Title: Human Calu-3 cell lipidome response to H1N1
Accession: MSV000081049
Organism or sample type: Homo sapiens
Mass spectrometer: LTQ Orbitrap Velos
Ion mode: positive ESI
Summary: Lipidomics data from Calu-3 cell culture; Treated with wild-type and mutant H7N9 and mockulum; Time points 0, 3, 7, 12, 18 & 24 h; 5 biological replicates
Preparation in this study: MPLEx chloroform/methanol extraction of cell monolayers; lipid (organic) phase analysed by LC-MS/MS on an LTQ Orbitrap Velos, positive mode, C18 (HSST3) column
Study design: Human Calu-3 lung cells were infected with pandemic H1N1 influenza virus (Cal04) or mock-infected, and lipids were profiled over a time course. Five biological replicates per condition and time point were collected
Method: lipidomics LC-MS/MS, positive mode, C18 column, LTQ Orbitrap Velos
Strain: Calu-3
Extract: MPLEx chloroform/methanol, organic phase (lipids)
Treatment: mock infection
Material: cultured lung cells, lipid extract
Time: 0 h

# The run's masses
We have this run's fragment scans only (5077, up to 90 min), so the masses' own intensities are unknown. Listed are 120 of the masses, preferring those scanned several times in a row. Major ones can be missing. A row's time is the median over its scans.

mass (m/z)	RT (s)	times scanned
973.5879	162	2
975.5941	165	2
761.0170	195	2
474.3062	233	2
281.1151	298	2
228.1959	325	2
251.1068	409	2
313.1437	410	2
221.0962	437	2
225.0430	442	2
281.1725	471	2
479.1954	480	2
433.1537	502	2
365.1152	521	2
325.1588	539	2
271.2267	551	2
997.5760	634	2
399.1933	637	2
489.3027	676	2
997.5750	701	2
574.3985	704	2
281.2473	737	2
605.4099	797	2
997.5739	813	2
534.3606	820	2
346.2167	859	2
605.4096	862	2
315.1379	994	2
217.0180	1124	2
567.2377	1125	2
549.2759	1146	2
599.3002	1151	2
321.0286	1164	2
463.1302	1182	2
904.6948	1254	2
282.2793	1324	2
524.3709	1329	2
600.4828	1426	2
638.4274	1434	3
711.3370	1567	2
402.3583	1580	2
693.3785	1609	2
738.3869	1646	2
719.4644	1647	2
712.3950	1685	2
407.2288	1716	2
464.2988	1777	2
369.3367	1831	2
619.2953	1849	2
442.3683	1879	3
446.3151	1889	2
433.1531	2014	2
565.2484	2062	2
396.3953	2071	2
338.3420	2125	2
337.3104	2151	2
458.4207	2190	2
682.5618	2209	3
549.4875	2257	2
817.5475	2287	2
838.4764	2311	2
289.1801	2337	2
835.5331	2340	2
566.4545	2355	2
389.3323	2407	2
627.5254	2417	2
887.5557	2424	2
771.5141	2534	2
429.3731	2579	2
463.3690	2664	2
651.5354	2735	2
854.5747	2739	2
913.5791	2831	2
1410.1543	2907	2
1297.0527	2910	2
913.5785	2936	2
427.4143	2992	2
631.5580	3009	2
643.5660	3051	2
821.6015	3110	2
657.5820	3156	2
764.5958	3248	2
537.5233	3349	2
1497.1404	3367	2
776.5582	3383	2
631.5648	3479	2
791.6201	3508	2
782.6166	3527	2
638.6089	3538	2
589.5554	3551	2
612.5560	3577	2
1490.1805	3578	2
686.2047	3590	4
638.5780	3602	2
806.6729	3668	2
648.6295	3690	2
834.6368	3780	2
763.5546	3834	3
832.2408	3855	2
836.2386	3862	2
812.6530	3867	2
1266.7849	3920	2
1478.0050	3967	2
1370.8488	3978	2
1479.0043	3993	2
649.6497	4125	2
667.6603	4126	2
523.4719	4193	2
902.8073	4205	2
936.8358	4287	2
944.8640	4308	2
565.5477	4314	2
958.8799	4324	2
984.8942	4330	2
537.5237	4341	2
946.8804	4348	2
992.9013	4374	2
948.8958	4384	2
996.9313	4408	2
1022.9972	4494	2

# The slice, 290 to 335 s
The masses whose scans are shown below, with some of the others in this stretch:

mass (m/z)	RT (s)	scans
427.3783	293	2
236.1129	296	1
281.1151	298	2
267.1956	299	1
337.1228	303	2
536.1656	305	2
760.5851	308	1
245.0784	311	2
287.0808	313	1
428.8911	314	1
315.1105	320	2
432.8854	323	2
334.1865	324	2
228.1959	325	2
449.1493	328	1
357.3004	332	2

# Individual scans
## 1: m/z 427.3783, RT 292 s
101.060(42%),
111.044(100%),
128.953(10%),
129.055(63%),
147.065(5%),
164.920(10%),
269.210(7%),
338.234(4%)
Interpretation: Ion C26H51O4+, likely [M+H]+ of C26H50O4; structure open. (p = 0.99).
Structure candidates for C26H50O4 [M+H]+, most likely first: bis(8-methylnonyl) hexanedioate, CC(C)CCCCCCCOC(=O)CCCCC(=O)OCCCCCCCC(C)C (21%) | didecyl hexanedioate, CCCCCCCCCCOC(=O)CCCCC(=O)OCCCCCCCCCC (8%) | bis(5-methyl-2-propan-2-ylhexyl) hexanedioate, CC(C)CCC(COC(=O)CCCCC(=O)OCC(CCC(C)C)C(C)C)C(C)C (3%) | other (68%)
Peak assignments: 101.060 C5H9O2+ | 111.044 C6H7O2+ | 129.055 C6H9O3+ | 147.065 C6H11O4+

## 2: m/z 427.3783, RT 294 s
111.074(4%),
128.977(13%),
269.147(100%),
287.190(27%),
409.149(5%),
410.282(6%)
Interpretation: Composition C26H51O4+; not identified further. This scan alone may not settle the call. Some main peaks are unassigned, so the spectrum may be mixed.

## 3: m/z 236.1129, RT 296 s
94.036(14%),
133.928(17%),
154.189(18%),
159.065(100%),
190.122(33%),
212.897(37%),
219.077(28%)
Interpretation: [M+NH4]+ of C9H14O6; a weak lead is triacetin, CC(=O)OCC(COC(C)=O)OC(C)=O or something close to it.

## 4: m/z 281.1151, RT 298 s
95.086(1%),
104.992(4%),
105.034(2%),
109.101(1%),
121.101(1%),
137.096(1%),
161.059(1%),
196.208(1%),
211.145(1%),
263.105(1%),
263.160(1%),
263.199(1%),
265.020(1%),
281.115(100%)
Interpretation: Neutral losses: H2O to 263.105. Small ions: 137.096 C9H13O+, 121.101 C9H13+, 109.101 C8H13+, 95.086 C7H11+.

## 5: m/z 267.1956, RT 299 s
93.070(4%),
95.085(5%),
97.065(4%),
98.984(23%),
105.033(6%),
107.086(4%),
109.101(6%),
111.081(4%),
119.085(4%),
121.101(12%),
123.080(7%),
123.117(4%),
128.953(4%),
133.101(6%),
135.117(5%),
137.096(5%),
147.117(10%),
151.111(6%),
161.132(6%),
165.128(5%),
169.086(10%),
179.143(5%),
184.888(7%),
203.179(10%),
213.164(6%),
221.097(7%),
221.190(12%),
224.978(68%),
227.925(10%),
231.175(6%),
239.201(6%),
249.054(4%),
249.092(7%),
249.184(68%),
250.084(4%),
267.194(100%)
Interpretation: Tentative composition C16H27O3+. (p = 0.66).
Peak assignments: 93.070 C7H9+ | 95.085 C7H11+ | 97.065 C6H9O+ | 105.033 C7H5O+ | 107.086 C8H11+ | 109.101 C8H13+ | 111.081 C7H11O+ | 119.085 C9H11+ | 121.101 C9H13+ | 123.080 C8H11O+ | 123.117 C9H15+ | 133.101 C10H13+ | 135.117 C10H15+ | 137.096 C9H13O+ | 147.117 C11H15+ | 151.111 C10H15O+ | 161.132 C12H17+ | 165.128 C11H17O+ | 169.086 C9H13O3+ | 179.143 C12H19O+ | 203.179 C15H23+ | 213.164 C16H21+ | 221.190 C15H25O+ | 231.175 C16H23O+ | 239.201 C15H27O2+ | 249.184 C16H25O2+ | 267.194 precursor

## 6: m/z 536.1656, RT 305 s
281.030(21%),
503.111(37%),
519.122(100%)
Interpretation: Reads as siloxane background ion. This scan alone may not settle the call. (p = 0.93)

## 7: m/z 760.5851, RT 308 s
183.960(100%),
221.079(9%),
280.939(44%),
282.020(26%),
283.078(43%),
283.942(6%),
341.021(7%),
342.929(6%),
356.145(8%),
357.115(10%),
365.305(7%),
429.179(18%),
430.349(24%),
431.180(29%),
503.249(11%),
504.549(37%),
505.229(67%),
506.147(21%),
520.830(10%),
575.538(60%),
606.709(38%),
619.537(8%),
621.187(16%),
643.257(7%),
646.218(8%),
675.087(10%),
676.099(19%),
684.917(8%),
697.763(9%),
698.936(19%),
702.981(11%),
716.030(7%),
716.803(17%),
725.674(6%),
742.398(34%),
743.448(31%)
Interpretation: Tentative composition C42H83NO8P+. Some main peaks are unassigned, so the spectrum may be mixed.

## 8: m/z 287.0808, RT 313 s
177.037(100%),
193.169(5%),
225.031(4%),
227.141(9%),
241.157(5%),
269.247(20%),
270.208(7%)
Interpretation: Tentative composition C9H21O6P2+. This scan alone may not settle the call. Some main peaks are unassigned, so the spectrum may be mixed.

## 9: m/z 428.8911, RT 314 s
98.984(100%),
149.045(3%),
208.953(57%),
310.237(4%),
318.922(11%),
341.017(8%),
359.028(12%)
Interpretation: Likely Tris(1,3-dichloro-2-propyl) phosphate, O=P(OC(CCl)CCl)(OC(CCl)CCl)OC(CCl)CCl or a close isomer (C9H15Cl6O4P, [M+H]+). (p = 0.77). Class: Organic phosphoric acids and derivatives.
Structure candidates for C9H15Cl6O4P [M+H]+, most likely first: Tris(1,3-dichloro-2-propyl) phosphate, O=P(OC(CCl)CCl)(OC(CCl)CCl)OC(CCl)CCl (40%) | other (60%)
Peak assignments: 208.953 C3H8Cl2O4P+

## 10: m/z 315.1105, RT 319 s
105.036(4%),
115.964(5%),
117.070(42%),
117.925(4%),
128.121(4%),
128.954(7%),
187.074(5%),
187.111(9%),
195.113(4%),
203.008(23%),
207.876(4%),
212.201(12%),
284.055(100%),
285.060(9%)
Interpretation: Candidate ion formulas, none certain: C14H20ClN2O4+, score 0.08. Small ions: 117.070 C9H9+.

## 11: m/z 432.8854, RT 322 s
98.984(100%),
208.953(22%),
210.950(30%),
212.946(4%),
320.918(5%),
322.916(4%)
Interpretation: Reads as inorganic or metal-containing ion. (p = 0.80)

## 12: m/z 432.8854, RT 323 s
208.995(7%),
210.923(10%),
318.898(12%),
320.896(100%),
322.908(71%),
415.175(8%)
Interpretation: Reads as inorganic or metal-containing ion. (p = 0.65)

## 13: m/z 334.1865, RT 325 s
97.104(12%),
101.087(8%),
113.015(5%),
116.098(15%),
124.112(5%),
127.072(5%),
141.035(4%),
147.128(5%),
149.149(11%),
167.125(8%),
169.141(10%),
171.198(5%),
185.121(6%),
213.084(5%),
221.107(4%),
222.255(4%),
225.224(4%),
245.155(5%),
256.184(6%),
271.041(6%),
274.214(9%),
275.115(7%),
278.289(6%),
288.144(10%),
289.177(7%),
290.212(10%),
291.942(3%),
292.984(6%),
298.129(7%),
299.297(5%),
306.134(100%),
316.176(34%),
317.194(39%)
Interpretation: Neutral losses: H2O to 316.176, C2H6O to 288.144. Small ions: 124.112 C8H14N+.

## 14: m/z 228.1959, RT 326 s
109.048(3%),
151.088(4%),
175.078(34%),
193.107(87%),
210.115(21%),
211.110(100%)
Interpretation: Composition C13H26NO2+; not identified further. This scan alone may not settle the call. Some main peaks are unassigned, so the spectrum may be mixed.

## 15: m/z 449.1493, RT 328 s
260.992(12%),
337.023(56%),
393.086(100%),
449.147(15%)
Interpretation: Tentative composition C19H31O8P2+. This scan alone may not settle the call. (p = 0.71).
Structure candidates for C19H30O8P2 [M+H]+, most likely first: CC(C)(C)c1ccc(OP2(=O)OCC3(COP(=O)(O)OC3)CO2)c(C(C)(C)C)c1 (32%) | other (68%)
Peak assignments: 260.992 C5H11O8P2+ | 337.023 C11H15O8P2+ | 393.086 C15H23O8P2+ | 449.147 precursor

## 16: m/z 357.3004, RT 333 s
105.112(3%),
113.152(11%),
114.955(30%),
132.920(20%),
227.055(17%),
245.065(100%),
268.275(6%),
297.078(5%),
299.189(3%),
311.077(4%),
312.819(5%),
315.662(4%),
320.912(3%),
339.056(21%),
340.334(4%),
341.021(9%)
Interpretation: Tentative composition C21H41O4+. This scan alone may not settle the call. Some main peaks are unassigned, so the spectrum may be mixed.

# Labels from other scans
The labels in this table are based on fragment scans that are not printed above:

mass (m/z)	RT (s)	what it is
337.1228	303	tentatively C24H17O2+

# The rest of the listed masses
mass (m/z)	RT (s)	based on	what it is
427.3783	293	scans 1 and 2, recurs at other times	probably C26H50O4 [M+H]+ (perhaps background, or a peak's tail)
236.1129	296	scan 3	tentatively triacetin or an isomer, C9H14O6 [M+NH4]+
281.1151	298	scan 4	unknown
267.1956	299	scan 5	tentatively C16H27O3+
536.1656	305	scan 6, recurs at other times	probably a siloxane background ion (perhaps background, or a peak's tail)
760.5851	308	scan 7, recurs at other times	tentatively C42H83NO8P+ (the spectrum may be mixed) (perhaps background, or a peak's tail)
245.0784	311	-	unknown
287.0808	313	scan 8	tentatively C9H21O6P2+ (the spectrum may be mixed)
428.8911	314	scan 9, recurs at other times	likely Tris(1,3-dichloro-2-propyl) phosphate or an isomer, C9H15Cl6O4P [M+H]+, usually a lab contaminant (perhaps background, or a peak's tail)
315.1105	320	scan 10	unknown
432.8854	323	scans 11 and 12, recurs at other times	probably an inorganic or metal-containing ion (perhaps background, or a peak's tail)
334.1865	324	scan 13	unknown
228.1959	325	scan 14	probably C13H26NO2+ (the spectrum may be mixed)
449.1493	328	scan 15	tentatively C19H31O8P2+
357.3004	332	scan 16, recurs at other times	tentatively C21H41O4+ (the spectrum may be mixed) (perhaps background, or a peak's tail)